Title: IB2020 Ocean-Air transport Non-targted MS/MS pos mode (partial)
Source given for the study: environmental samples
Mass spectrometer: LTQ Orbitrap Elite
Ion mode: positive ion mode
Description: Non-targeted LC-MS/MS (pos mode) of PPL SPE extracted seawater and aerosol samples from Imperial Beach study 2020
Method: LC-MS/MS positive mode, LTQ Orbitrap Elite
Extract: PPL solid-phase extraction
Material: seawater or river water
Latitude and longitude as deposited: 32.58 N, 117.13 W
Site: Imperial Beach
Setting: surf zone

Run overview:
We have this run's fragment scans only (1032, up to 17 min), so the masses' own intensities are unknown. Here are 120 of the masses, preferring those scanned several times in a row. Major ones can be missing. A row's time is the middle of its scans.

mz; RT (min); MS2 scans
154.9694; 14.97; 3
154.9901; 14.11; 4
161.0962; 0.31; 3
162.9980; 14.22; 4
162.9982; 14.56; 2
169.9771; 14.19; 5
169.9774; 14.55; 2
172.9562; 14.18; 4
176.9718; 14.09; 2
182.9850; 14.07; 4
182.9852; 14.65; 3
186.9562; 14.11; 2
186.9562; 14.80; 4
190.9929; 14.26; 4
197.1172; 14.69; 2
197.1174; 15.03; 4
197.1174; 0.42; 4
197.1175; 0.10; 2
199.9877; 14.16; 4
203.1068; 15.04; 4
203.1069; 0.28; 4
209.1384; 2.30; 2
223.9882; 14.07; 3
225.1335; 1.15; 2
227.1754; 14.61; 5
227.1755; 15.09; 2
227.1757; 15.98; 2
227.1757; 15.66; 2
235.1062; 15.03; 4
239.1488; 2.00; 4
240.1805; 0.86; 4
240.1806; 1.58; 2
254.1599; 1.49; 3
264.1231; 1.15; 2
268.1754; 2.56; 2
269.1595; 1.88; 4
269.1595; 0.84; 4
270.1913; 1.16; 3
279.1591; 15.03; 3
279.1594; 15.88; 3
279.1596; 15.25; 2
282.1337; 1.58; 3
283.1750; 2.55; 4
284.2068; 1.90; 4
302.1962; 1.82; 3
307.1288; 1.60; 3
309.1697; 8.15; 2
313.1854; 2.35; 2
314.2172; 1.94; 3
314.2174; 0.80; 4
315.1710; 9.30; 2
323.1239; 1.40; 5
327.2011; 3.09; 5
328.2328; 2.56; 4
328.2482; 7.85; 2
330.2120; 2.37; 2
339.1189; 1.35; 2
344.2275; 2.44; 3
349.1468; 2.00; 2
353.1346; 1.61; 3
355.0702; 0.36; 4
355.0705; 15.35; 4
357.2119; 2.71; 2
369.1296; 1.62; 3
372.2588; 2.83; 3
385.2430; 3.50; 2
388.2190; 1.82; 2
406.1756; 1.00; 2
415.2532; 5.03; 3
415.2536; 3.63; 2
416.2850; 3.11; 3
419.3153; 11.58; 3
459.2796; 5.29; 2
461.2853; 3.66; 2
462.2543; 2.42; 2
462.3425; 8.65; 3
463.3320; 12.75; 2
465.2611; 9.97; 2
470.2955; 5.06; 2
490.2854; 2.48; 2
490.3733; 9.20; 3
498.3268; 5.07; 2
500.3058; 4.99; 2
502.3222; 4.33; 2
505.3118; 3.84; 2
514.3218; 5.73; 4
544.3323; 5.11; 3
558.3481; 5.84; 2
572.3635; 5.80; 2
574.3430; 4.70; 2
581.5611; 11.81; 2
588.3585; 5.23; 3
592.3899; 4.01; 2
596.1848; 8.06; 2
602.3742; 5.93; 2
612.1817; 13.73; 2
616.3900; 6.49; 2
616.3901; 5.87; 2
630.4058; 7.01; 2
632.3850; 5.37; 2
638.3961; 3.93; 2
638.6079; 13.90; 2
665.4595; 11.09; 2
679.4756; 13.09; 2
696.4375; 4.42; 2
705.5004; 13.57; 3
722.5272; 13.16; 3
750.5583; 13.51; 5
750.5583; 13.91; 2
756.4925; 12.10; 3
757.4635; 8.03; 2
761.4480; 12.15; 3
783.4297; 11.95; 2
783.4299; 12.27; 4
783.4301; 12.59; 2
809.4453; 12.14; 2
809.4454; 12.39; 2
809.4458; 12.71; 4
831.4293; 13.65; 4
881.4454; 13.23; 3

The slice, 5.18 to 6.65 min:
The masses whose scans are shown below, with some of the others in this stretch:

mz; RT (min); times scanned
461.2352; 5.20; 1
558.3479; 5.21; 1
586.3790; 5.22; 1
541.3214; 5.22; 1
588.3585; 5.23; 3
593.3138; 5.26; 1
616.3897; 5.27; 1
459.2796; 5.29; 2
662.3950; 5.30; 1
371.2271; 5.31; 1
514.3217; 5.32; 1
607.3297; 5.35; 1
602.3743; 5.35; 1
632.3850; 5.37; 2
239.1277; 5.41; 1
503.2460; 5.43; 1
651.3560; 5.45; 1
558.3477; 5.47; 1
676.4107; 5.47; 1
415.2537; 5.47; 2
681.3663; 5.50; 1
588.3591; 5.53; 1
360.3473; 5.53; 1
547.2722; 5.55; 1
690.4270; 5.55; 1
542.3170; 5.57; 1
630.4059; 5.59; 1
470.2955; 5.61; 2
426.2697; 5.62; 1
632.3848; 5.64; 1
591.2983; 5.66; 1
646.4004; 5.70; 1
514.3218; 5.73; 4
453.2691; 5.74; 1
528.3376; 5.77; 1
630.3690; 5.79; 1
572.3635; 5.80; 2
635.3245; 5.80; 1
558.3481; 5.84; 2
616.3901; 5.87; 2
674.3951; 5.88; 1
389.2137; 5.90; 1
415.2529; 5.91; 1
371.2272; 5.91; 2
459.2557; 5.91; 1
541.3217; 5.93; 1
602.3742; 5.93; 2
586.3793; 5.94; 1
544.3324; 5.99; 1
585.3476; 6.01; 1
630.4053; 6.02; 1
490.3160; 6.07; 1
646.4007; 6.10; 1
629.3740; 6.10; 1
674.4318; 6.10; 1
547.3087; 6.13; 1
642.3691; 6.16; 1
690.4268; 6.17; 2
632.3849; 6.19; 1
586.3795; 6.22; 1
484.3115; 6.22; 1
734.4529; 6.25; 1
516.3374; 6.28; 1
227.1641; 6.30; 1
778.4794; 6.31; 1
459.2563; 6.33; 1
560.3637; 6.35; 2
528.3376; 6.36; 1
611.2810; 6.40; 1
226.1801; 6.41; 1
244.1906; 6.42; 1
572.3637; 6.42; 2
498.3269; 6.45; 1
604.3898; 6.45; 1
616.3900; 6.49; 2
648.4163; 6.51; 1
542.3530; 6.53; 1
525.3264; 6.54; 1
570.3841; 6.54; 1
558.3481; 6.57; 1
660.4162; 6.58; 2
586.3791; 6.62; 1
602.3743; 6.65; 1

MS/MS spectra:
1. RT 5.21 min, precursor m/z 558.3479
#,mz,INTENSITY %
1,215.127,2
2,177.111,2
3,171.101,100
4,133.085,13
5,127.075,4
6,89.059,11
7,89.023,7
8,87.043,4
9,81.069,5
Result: Likely formula C25H48O12 ([M+NH4]+, ion C25H52NO12+). Confidence 0.97.
Fragment ions:
  171.101 C9H15O3+
  89.059 C4H9O2+
  89.023 C3H5O3+
  81.069 C6H9+

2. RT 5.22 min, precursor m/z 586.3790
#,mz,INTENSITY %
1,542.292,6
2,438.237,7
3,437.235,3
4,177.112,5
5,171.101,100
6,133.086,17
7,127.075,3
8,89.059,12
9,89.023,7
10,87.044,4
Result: Tentative composition C27H56NO12+. The call may need more than this one scan. Confidence 0.78.
Fragment ions:
  177.112 C8H17O4+
  171.101 C9H15O3+
  89.059 C4H9O2+
  89.023 C3H5O3+

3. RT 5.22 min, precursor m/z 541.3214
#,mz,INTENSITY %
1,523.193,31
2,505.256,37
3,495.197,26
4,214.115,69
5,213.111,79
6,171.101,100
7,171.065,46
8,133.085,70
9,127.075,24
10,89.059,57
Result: Ion formula C25H49O12+; adduct and structure open. This ion alone may not settle the call. Confidence 0.95.
Fragment ions:
  213.111 C11H17O4+
  171.101 C9H15O3+
  171.065 C8H11O4+
  127.075 C7H11O2+
  89.059 C4H9O2+

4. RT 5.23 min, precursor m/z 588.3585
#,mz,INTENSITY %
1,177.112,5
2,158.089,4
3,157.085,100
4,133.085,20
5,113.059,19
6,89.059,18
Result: Likely formula C26H50O13 ([M+NH4]+, ion C26H54NO13+). Confidence 0.99.
Fragment ions:
  177.112 C8H17O4+
  157.085 C8H13O3+
  113.059 C6H9O2+
  89.059 C4H9O2+
Structure candidates for C26H50O13 [M+NH4]+, most likely first:
  CC(=O)CCCC(=O)OCCOCCOCCOCCOCCOCCOCCOCCOCCOCCO (in silico), p=0.10
  C=C(C)C(=O)OCCOCCOCCOCCOCCOCCOCCOCCOCCOCCOCCO, p=0.09
  CC(=CCCOCCOCCOCCOCCOCCOCCOCCOCCOCCOCCO)C(=O)O, p=0.03
  none of these, p=0.78

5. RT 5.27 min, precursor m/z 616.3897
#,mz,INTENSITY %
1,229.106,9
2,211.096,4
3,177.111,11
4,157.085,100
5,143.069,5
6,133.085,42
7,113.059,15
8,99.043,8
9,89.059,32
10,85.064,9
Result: Likely formula C28H54O13 ([M+NH4]+, ion C28H58NO13+). Confidence 0.95.
Fragment ions:
  229.106 C11H17O5+
  211.096 C11H15O4+
  177.111 C8H17O4+
  157.085 C8H13O3+
  143.069 C7H11O3+
  113.059 C6H9O2+
  99.043 C5H7O2+
  89.059 C4H9O2+
  85.064 C5H9O+

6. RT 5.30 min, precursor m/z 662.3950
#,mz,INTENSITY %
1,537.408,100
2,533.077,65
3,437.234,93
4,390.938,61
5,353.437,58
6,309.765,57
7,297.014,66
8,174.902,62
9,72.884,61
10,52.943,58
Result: Ion formula C29H60NO15+; adduct and structure open. This scan alone may not settle the call.

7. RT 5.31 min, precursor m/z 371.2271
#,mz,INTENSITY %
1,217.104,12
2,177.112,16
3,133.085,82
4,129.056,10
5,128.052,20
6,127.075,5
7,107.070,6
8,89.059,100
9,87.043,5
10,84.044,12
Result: Likely Octaethylene glycol, OCCOCCOCCOCCOCCOCCOCCOCCO or a close isomer (C16H34O9, [M+H]+). Confidence 0.89. Likely class: Organooxygen compounds.
Fragment ions:
  177.112 C8H17O4+
  127.075 C7H11O2+
  107.070 C4H11O3+
  89.059 C4H9O2+
  87.043 C4H7O2+
Structure candidates for C16H34O9 [M+H]+, most likely first:
  Octaethylene glycol, OCCOCCOCCOCCOCCOCCOCCOCCO, p=0.44
  none of these, p=0.56

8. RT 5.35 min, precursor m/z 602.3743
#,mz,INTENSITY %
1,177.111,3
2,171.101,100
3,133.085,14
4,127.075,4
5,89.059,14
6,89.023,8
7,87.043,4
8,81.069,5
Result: Likely formula C27H52O13 ([M+NH4]+, ion C27H56NO13+). Confidence 0.97.
Fragment ions:
  171.101 C9H15O3+
  127.075 C7H11O2+
  89.059 C4H9O2+
  89.023 C3H5O3+
  81.069 C6H9+
Structure candidates for C27H52O13 [M+NH4]+, most likely first:
  C#CCOCCOCCOCCOCCOCCOCCOCCOCCOCCOCCOCCOCCO, p=0.17
  CC(=O)CCCCC(=O)OCCOCCOCCOCCOCCOCCOCCOCCOCCOCCO (in silico), p=0.13
  CC(C)=CC(=O)OCCOCCOCCOCCOCCOCCOCCOCCOCCOCCOCCO, p=0.06
  CC=C(C)C(=O)OCCOCCOCCOCCOCCOCCOCCOCCOCCOCCOCCO, p=0.05
  none of these, p=0.59

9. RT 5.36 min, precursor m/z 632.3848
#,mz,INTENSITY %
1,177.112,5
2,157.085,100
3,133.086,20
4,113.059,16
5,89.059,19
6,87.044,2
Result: Likely formula C28H54O14 ([M+NH4]+, ion C28H58NO14+). Confidence 0.98.
Fragment ions:
  177.112 C8H17O4+
  157.085 C8H13O3+
  113.059 C6H9O2+
  89.059 C4H9O2+
Structure candidates for C28H54O14 [M+NH4]+, most likely first:
  C=C(C)C(=O)OCCOCCOCCOCCOCCOCCOCCOCCOCCOCCOCCOCCO, p=0.19
  CC(=O)CCCC(=O)OCCOCCOCCOCCOCCOCCOCCOCCOCCOCCOCCO (in silico), p=0.03
  none of these, p=0.78

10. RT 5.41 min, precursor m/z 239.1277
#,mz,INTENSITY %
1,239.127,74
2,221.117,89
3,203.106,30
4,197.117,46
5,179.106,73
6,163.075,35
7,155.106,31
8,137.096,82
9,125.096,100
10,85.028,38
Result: Likely formula C13H18O4 ([M+H]+, ion C13H19O4+). Confidence 0.95.
Fragment ions:
  239.127 precursor
  221.117 C13H17O3+
  203.106 C13H15O2+
  197.117 C11H17O3+
  179.106 C11H15O2+
  163.075 C10H11O2+
  155.106 C9H15O2+
  137.096 C9H13O+
  125.096 C8H13O+
  85.028 C4H5O2+

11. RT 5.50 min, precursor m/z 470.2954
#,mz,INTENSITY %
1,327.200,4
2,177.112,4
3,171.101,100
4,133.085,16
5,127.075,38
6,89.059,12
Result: Likely formula C21H40O10 ([M+NH4]+, ion C21H44NO10+). Confidence 0.98.
Fragment ions:
  327.200 C14H31O8+
  177.112 C8H17O4+
  171.101 C9H15O3+
  127.075 C7H11O2+
  89.059 C4H9O2+

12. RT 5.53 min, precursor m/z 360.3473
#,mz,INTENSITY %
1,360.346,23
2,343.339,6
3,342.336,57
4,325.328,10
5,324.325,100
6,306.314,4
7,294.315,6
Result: Likely formula C21H45NO3 ([M+H]+, ion C21H46NO3+). Confidence 0.99.
Fragment ions:
  360.346 precursor
  342.336 C21H44NO2+
  324.325 C21H42NO+
  306.314 C21H40N+
  294.315 C20H40N+

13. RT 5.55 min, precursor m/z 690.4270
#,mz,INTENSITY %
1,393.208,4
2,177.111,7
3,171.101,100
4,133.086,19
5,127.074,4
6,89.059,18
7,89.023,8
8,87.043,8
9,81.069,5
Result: Tentative composition C31H64NO15+. This ion alone may not settle the call. Confidence 0.53.
Fragment ions:
  177.111 C8H17O4+
  171.101 C9H15O3+
  127.074 C7H11O2+
  89.059 C4H9O2+
  89.023 C3H5O3+
  87.043 C4H7O2+
  81.069 C6H9+

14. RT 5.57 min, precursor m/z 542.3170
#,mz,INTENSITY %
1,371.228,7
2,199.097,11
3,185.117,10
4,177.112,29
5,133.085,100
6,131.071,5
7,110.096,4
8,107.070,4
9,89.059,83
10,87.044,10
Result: Likely formula C24H44O12 ([M+NH4]+, ion C24H48NO12+). Confidence 0.95.
Fragment ions:
  185.117 C10H17O3+
  177.112 C8H17O4+
  131.071 C6H11O3+
  107.070 C4H11O3+
  89.059 C4H9O2+
  87.044 C4H7O2+

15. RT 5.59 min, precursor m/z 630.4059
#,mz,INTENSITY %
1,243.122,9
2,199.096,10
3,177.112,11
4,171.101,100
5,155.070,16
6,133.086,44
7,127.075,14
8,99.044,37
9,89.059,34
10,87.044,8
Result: Tentative composition C29H60NO13+. Confidence 0.51.
Fragment ions:
  243.122 C12H19O5+
  199.096 C10H15O4+
  177.112 C8H17O4+
  171.101 C9H15O3+
  155.070 C8H11O3+
  127.075 C7H11O2+
  99.044 C5H7O2+
  89.059 C4H9O2+
  87.044 C4H7O2+

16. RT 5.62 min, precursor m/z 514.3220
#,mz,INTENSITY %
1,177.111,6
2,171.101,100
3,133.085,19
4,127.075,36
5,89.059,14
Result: Likely formula C23H44O11 ([M+NH4]+, ion C23H48NO11+). Confidence 0.99.
Fragment ions:
  177.111 C8H17O4+
  171.101 C9H15O3+
  127.075 C7H11O2+
  89.059 C4H9O2+

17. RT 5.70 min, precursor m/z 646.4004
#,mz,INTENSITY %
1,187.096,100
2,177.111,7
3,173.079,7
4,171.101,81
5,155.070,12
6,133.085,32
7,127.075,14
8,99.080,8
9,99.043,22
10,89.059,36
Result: Likely formula C29H56O14 ([M+NH4]+, ion C29H60NO14+). Confidence 0.99.
Fragment ions:
  187.096 C9H15O4+
  177.111 C8H17O4+
  171.101 C9H15O3+
  155.070 C8H11O3+
  127.075 C7H11O2+
  99.080 C6H11O+
  99.043 C5H7O2+
  89.059 C4H9O2+
Structure candidates for C29H56O14 [M+NH4]+, most likely first:
  C#CCOCCOCCOCCOCCOCCOCCOCCOCCOCCOCCOCCOCCOCCO, p=0.16
  none of these, p=0.84

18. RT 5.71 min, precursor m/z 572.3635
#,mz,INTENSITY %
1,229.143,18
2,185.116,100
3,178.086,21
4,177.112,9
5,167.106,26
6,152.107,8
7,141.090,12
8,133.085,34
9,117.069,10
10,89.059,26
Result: Ion formula C26H54NO12+; adduct and structure open. Confidence 0.97.
Fragment ions:
  229.143 C12H21O4+
  185.116 C10H17O3+
  178.086 C10H12NO2+
  177.112 C8H17O4+
  167.106 C10H15O2+
  152.107 C9H14NO+
  141.090 C8H13O2+
  117.069 C9H9+
  89.059 C4H9O2+

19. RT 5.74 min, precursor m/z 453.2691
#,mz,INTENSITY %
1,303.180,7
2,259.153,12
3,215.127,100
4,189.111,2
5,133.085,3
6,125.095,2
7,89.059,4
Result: Likely formula C21H40O10 ([M+H]+, ion C21H41O10+). Confidence 0.99.
Fragment ions:
  303.180 C15H27O6+
  259.153 C13H23O5+
  215.127 C11H19O4+
Structure candidates for C21H40O10 [M+H]+, most likely first:
  O=C(CCCCCCCC(=O)OCCOCCOCCO)OCCOCCOCCO (in silico), p=0.09
  O=C(O)CCCCCCCC(=O)OCCOCCOCCOCCOCCOCCO (in silico), p=0.04
  none of these, p=0.87

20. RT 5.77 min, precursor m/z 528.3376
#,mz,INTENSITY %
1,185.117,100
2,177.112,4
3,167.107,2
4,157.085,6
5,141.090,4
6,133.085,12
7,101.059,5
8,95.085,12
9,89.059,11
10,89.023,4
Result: Likely formula C24H46O11 ([M+NH4]+, ion C24H50NO11+). Confidence 0.97.
Fragment ions:
  185.117 C10H17O3+
  157.085 C8H13O3+
  141.090 C8H13O2+
  101.059 C5H9O2+
  95.085 C7H11+
  89.059 C4H9O2+
  89.023 C3H5O3+

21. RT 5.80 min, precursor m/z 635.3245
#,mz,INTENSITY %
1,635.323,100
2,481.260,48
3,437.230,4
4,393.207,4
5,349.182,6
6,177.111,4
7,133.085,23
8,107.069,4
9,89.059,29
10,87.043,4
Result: Low-mass fragments fit 89.059 C4H9O2+. Often a marker: 89.059 (polyethylene glycol unit); isomers are possible.

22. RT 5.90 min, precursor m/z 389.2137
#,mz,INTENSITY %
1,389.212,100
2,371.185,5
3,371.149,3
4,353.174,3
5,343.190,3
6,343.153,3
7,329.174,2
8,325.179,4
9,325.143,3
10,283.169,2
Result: No annotation.

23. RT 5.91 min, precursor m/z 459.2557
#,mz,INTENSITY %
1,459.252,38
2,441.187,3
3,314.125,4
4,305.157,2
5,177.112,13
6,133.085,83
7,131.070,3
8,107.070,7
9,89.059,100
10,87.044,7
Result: Candidate ion formulas, none certain: C21H40NaO9+ 0.14. Low-mass fragments fit 107.070 C4H11O3+, 89.059 C4H9O2+, 87.044 C4H7O2+. Often a marker: 89.059 (polyethylene glycol unit); isomers are possible.

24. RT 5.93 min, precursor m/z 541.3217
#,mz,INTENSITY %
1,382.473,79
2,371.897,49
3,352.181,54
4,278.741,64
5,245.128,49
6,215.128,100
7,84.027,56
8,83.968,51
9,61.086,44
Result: Ion formula C25H49O12+; adduct and structure open. This scan alone may not settle the call.

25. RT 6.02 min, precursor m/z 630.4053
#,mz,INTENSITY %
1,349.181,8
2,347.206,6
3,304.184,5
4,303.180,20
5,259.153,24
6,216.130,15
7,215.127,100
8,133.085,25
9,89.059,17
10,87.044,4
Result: Likely formula C29H56O13 ([M+NH4]+, ion C29H60NO13+). Confidence 0.93.
Fragment ions:
  303.180 C15H27O6+
  259.153 C13H23O5+
  215.127 C11H19O4+
  89.059 C4H9O2+
  87.044 C4H7O2+

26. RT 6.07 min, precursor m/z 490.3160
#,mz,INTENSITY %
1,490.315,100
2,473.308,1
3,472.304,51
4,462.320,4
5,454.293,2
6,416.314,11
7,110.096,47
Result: Ion formula C28H44NO6+; adduct and structure open. Confidence 1.00.
Fragment ions:
  490.315 precursor
  472.304 C28H42NO5+
  462.320 C27H44NO5+
  416.314 C26H42NO3+
  110.096 C7H12N+

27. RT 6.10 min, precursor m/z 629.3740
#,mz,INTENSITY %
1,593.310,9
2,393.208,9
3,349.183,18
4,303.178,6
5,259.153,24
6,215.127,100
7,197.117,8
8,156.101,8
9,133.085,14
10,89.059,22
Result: Ion formula C29H57O14+; adduct and structure open. This ion alone may not settle the call. Confidence 0.96.
Fragment ions:
  303.178 C15H27O6+
  259.153 C13H23O5+
  215.127 C11H19O4+
  197.117 C11H17O3+
  89.059 C4H9O2+

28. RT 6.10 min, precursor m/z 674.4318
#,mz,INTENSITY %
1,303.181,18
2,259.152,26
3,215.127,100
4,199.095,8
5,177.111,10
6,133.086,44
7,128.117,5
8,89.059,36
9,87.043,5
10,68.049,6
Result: Likely formula C31H60O14 ([M+NH4]+, ion C31H64NO14+). Confidence 0.92.
Fragment ions:
  303.181 C18H25NO3+•
  259.152 C13H23O5+
  215.127 C11H19O4+
  199.095 C10H15O4+
  177.111 C8H17O4+
  89.059 C4H9O2+
  87.043 C4H7O2+

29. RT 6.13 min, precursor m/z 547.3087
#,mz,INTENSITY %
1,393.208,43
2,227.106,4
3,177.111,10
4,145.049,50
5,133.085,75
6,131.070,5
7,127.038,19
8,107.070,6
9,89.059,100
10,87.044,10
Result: Low-mass fragments fit 145.049 C6H9O4+, 127.038 C6H7O3+, 107.070 C4H11O3+, 89.059 C4H9O2+, 87.044 C4H7O2+. Often a marker: 89.059 (polyethylene glycol unit); isomers are possible.

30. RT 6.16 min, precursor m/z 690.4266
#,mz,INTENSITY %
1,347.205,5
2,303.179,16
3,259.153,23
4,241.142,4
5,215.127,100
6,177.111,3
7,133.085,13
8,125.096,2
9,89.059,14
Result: Likely formula C31H60O15 ([M+NH4]+, ion C31H64NO15+). Confidence 0.99.
Fragment ions:
  347.205 C17H31O7+
  303.179 C15H27O6+
  259.153 C13H23O5+
  241.142 C13H21O4+
  215.127 C11H19O4+
  89.059 C4H9O2+
Structure candidates for C31H60O15 [M+NH4]+, most likely first:
  O=C(O)CCCCCCCC(=O)OCCOCCOCCOCCOCCOCCOCCOCCOCCOCCOCCO (in silico), p=0.20
  none of these, p=0.80

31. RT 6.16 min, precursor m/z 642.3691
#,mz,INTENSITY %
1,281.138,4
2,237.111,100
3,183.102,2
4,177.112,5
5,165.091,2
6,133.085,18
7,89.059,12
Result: Low-mass fragments fit 89.059 C4H9O2+.

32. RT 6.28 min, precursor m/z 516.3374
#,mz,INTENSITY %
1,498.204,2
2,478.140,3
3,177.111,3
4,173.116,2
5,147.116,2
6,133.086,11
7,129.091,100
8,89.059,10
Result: Likely formula C23H46O11 ([M+NH4]+, ion C23H50NO11+). Confidence 0.96.
Fragment ions:
  129.091 C7H13O2+
  89.059 C4H9O2+

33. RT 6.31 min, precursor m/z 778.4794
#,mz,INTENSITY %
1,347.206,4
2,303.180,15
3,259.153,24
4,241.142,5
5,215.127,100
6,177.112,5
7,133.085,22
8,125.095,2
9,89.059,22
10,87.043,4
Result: Likely formula C35H68O17 ([M+NH4]+, ion C35H72NO17+). Confidence 0.99.
Fragment ions:
  347.206 C17H31O7+
  303.180 C15H27O6+
  259.153 C13H23O5+
  241.142 C13H21O4+
  215.127 C11H19O4+
  177.112 C8H17O4+
  89.059 C4H9O2+
Structure candidates for C35H68O17 [M+NH4]+, most likely first:
  O=C(O)CCCCCCCC(=O)OCCOCCOCCOCCOCCOCCOCCOCCOCCOCCOCCOCCOCCO (in silico), p=0.22
  none of these, p=0.78

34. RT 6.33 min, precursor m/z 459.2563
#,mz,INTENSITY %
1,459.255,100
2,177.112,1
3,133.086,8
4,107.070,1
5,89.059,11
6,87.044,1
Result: Candidate ion formulas, none certain: C21H40NaO9+ 0.47. Low-mass fragments fit 107.070 C4H11O3+, 89.059 C4H9O2+, 87.044 C4H7O2+. Often a marker: 89.059 (polyethylene glycol unit); isomers are possible.

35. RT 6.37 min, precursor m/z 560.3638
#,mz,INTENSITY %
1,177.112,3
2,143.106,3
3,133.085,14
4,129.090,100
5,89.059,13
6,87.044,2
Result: Likely formula C25H50O12 ([M+NH4]+, ion C25H54NO12+). Confidence 0.98.
Fragment ions:
  129.090 C7H13O2+
  89.059 C4H9O2+
Structure candidates for C25H50O12 [M+NH4]+, most likely first:
  CCC(C)C(=O)OCCOCCOCCOCCOCCOCCOCCOCCOCCOCCO, p=0.19
  CCCCC(=O)OCCOCCOCCOCCOCCOCCOCCOCCOCCOCCO (in silico), p=0.07
  CC(C)CC(=O)OCCOCCOCCOCCOCCOCCOCCOCCOCCOCCO (in silico), p=0.05
  none of these, p=0.69

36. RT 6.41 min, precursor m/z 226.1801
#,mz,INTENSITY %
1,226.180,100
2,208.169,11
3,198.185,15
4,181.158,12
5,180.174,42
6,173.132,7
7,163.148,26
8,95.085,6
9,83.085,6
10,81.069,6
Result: Ion formula C13H24NO2+; adduct and structure open. Confidence 0.99.
Fragment ions:
  226.180 precursor
  208.169 C13H22NO+
  198.185 C12H24NO+
  181.158 C12H21O+
  180.174 C12H22N+
  173.132 C13H17+
  163.148 C12H19+
  95.085 C7H11+
  83.085 C6H11+
  81.069 C6H9+

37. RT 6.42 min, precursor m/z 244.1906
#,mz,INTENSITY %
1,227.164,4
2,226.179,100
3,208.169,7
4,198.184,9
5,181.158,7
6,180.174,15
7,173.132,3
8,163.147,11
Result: Likely formula C13H25NO3 ([M+H]+, ion C13H26NO3+). Confidence 0.96. Likely class: Fatty Acyls.
Fragment ions:
  226.179 C13H24NO2+
  208.169 C13H22NO+
  198.184 C12H24NO+
  181.158 C12H21O+
  180.174 C12H22N+
  163.147 C12H19+
Structure candidates for C13H25NO3 [M+H]+, most likely first:
  13-amino-13-oxotridecanoic acid, NC(=O)CCCCCCCCCCCC(=O)O (in silico), p=0.21
  none of these, p=0.79

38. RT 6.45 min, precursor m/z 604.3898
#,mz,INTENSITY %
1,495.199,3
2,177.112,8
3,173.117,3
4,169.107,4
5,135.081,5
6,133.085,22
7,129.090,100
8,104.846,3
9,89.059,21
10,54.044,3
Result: Likely formula C27H54O13 ([M+NH4]+, ion C27H58NO13+). Confidence 0.95.
Fragment ions:
  177.112 C8H17O4+
  135.081 C9H11O+
  129.090 C7H13O2+
  89.059 C4H9O2+
Structure candidates for C27H54O13 [M+NH4]+, most likely first:
  CCC(C)C(=O)OCCOCCOCCOCCOCCOCCOCCOCCOCCOCCOCCO, p=0.23
  CC(C)CC(=O)OCCOCCOCCOCCOCCOCCOCCOCCOCCOCCOCCO (in silico), p=0.06
  CCCCC(=O)OCCOCCOCCOCCOCCOCCOCCOCCOCCOCCOCCO (in silico), p=0.05
  none of these, p=0.66

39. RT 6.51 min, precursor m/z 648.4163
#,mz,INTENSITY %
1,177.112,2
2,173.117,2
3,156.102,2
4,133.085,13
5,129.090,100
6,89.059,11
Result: Likely formula C29H58O14 ([M+NH4]+, ion C29H62NO14+). Confidence 0.99.
Fragment ions:
  129.090 C7H13O2+
  89.059 C4H9O2+
Structure candidates for C29H58O14 [M+NH4]+, most likely first:
  CCC(C)C(=O)OCCOCCOCCOCCOCCOCCOCCOCCOCCOCCOCCOCCO, p=0.18
  CC(C)CC(=O)OCCOCCOCCOCCOCCOCCOCCOCCOCCOCCOCCOCCO (in silico), p=0.06
  CCCCC(=O)OCCOCCOCCOCCOCCOCCOCCOCCOCCOCCOCCOCCO (in silico), p=0.05
  none of these, p=0.71

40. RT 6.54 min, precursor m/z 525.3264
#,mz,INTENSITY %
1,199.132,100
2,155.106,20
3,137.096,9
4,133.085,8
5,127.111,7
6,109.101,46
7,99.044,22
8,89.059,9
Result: Tentative composition C25H49O11+. This ion alone may not settle the call. Confidence 0.81.
Fragment ions:
  199.132 C11H19O3+
  155.106 C9H15O2+
  137.096 C9H13O+
  127.111 C8H15O+
  109.101 C8H13+
  99.044 C5H7O2+
  89.059 C4H9O2+

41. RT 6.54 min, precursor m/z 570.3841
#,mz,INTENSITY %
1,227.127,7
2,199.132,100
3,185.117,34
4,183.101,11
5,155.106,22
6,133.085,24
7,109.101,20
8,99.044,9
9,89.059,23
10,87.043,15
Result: Tentative composition C27H56NO11+. This ion alone may not settle the call. Confidence 0.59.
Fragment ions:
  227.127 C12H19O4+
  199.132 C11H19O3+
  185.117 C10H17O3+
  183.101 C10H15O3+
  155.106 C9H15O2+
  109.101 C8H13+
  99.044 C5H7O2+
  89.059 C4H9O2+
  87.043 C4H7O2+

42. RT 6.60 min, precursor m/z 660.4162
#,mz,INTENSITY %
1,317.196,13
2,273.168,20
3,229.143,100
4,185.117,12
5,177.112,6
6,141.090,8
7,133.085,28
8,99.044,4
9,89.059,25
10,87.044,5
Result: Likely formula C30H58O14 ([M+NH4]+, ion C30H62NO14+). Confidence 0.97.
Fragment ions:
  317.196 C16H29O6+
  273.168 C14H25O5+
  229.143 C12H21O4+
  185.117 C10H17O3+
  177.112 C8H17O4+
  141.090 C8H13O2+
  99.044 C5H7O2+
  89.059 C4H9O2+
  87.044 C4H7O2+
Structure candidates for C30H58O14 [M+NH4]+, most likely first:
  O=C(CCCCCCCCC(=O)OCCOCCOCCOCCOCCO)OCCOCCOCCOCCOCCO (in silico), p=0.11
  O=C(O)CCCCCCCCC(=O)OCCOCCOCCOCCOCCOCCOCCOCCOCCOCCO (in silico), p=0.05
  none of these, p=0.84

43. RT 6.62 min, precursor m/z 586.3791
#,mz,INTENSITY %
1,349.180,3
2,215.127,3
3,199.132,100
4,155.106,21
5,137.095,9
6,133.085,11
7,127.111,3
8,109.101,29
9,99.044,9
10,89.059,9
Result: Likely formula C27H52O12 ([M+NH4]+, ion C27H56NO12+). This scan alone may not settle the call. Confidence 0.83.
Fragment ions:
  199.132 C11H19O3+
  155.106 C9H15O2+
  137.095 C9H13O+
  109.101 C8H13+
  99.044 C5H7O2+
  89.059 C4H9O2+

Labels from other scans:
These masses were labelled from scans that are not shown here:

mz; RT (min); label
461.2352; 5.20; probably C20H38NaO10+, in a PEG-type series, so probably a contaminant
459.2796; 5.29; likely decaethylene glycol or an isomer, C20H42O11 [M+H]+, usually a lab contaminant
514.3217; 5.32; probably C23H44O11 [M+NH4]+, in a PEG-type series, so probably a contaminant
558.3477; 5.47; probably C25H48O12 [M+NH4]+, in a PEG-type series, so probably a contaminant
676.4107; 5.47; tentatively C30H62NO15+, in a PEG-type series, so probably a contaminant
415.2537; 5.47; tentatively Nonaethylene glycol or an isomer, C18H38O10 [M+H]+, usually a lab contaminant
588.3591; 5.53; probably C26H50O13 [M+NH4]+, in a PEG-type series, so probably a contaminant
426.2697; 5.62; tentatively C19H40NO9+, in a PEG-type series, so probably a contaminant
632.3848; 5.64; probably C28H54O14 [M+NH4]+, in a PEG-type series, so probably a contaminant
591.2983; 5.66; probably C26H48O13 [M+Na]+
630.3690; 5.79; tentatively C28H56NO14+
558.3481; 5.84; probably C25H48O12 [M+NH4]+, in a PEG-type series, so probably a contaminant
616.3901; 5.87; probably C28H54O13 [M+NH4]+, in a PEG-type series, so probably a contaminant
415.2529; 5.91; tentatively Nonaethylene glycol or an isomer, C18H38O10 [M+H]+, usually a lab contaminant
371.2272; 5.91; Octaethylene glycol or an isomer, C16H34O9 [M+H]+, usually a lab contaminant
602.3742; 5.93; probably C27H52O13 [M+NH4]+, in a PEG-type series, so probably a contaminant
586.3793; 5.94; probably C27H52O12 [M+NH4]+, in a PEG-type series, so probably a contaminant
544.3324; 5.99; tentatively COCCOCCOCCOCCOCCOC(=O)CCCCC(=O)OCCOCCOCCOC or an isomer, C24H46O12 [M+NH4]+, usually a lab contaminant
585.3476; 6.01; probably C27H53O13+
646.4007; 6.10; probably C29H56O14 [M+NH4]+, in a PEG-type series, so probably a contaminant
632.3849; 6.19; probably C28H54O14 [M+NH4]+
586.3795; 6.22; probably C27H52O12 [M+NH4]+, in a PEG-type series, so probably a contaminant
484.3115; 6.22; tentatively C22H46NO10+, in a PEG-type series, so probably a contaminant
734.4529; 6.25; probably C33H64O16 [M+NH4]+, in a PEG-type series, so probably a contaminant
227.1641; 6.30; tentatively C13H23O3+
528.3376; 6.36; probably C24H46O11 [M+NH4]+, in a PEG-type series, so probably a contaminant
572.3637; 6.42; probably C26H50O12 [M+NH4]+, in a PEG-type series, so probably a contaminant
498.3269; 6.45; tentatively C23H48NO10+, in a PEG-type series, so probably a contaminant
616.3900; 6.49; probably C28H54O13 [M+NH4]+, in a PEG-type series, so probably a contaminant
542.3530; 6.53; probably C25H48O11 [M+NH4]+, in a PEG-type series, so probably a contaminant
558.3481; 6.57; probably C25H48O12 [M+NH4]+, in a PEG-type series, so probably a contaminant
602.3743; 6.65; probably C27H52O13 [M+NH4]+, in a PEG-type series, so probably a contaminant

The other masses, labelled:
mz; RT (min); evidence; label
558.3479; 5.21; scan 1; probably C25H48O12 [M+NH4]+, in a PEG-type series, so probably a contaminant
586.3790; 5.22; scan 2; tentatively C27H56NO12+, in a PEG-type series, so probably a contaminant
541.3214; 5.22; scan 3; probably C25H49O12+
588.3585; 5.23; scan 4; probably C26H50O13 [M+NH4]+, in a PEG-type series, so probably a contaminant
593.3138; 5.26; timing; probably [M+Na]+ of the molecule that gives 588.3585 (C26H50O13), in a PEG-type series, so probably a contaminant
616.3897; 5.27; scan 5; probably C28H54O13 [M+NH4]+, in a PEG-type series, so probably a contaminant
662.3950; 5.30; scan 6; probably C29H60NO15+, in a PEG-type series, so probably a contaminant
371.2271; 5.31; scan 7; likely Octaethylene glycol or an isomer, C16H34O9 [M+H]+, usually a lab contaminant
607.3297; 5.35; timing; probably [M+Na]+ of the molecule that gives 602.3743 (C27H52O13), in a PEG-type series, so probably a contaminant
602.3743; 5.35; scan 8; probably C27H52O13 [M+NH4]+, in a PEG-type series, so probably a contaminant
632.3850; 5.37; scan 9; probably C28H54O14 [M+NH4]+, in a PEG-type series, so probably a contaminant
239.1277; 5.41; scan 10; probably C13H18O4 [M+H]+
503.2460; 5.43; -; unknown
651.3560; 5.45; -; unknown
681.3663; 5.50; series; probably an ethoxylated polymer, in a series 44.026 Da apart in neutral mass
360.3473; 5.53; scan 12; probably C21H45NO3 [M+H]+
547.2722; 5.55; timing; probably [M+Na]+ of the molecule that gives 542.3170 (C24H44O12)
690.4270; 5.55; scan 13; tentatively C31H64NO15+, in a PEG-type series, so probably a contaminant
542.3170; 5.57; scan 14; probably C24H44O12 [M+NH4]+
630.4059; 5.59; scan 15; tentatively C29H60NO13+, in a PEG-type series, so probably a contaminant
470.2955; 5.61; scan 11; probably C21H40O10 [M+NH4]+, in a PEG-type series, so probably a contaminant
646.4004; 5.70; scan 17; probably C29H56O14 [M+NH4]+, in a PEG-type series, so probably a contaminant
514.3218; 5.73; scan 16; probably C23H44O11 [M+NH4]+, in a PEG-type series, so probably a contaminant
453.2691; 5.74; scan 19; probably C21H40O10 [M+H]+
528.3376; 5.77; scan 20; probably C24H46O11 [M+NH4]+, in a PEG-type series, so probably a contaminant
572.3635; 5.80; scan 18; C26H54NO12+, in a PEG-type series, so probably a contaminant
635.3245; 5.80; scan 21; unknown
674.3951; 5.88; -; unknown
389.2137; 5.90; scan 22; unknown
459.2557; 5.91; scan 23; unknown
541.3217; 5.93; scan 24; probably C25H49O12+
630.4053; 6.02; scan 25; probably C29H56O13 [M+NH4]+, in a PEG-type series, so probably a contaminant
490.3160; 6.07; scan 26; C28H44NO6+
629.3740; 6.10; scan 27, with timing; probably [M+H]+ of the molecule that gives 646.4007 (C29H56O14), in a PEG-type series, so probably a contaminant
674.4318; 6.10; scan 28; probably C31H60O14 [M+NH4]+, in a PEG-type series, so probably a contaminant
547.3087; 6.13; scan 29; unknown
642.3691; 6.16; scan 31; unknown
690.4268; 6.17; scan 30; probably C31H60O15 [M+NH4]+, in a PEG-type series, so probably a contaminant
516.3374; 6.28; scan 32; probably C23H46O11 [M+NH4]+
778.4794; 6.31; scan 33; probably C35H68O17 [M+NH4]+, in a PEG-type series, so probably a contaminant
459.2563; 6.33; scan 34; unknown
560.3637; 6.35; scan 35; probably C25H50O12 [M+NH4]+
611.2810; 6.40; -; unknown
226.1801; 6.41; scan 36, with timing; probably [M+H-H2O]+ of the molecule that gives 244.1906 (C13H25NO3)
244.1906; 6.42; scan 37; probably C13H25NO3 [M+H]+
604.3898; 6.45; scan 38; probably C27H54O13 [M+NH4]+
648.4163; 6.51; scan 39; probably C29H58O14 [M+NH4]+
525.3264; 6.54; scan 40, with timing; probably [M+H]+ of the molecule that gives 542.3530 (C25H48O11), in a PEG-type series, so probably a contaminant
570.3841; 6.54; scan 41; tentatively C27H56NO11+
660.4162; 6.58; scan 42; probably C30H58O14 [M+NH4]+, in a PEG-type series, so probably a contaminant
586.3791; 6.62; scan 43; probably C27H52O12 [M+NH4]+, in a PEG-type series, so probably a contaminant

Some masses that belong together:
- At 5.23 min, 2 masses probably come from one molecule, C26H50O13, in a PEG-type series, so probably a contaminant: 588.3585 [M+NH4]+ and 593.3138 [M+Na]+.
- At 5.35 min, 2 masses probably come from one molecule, C27H52O13, in a PEG-type series, so probably a contaminant: 602.3743 [M+NH4]+ and 607.3297 [M+Na]+.
- At 5.57 min, 2 masses probably come from one molecule, C24H44O12: 542.3170 [M+NH4]+ and 547.2722 [M+Na]+.
- At 6.10 min, 2 masses probably come from one molecule, C29H56O14, in a PEG-type series, so probably a contaminant: 646.4007 [M+NH4]+ and 629.3740 [M+H]+.
- At 6.42 min, 2 masses probably come from one molecule, C13H25NO3: 244.1906 [M+H]+ and 226.1801 [M+H-H2O]+.
- At 6.53 min, 2 masses probably come from one molecule, C25H48O11, in a PEG-type series, so probably a contaminant: 542.3530 [M+NH4]+ and 525.3264 [M+H]+.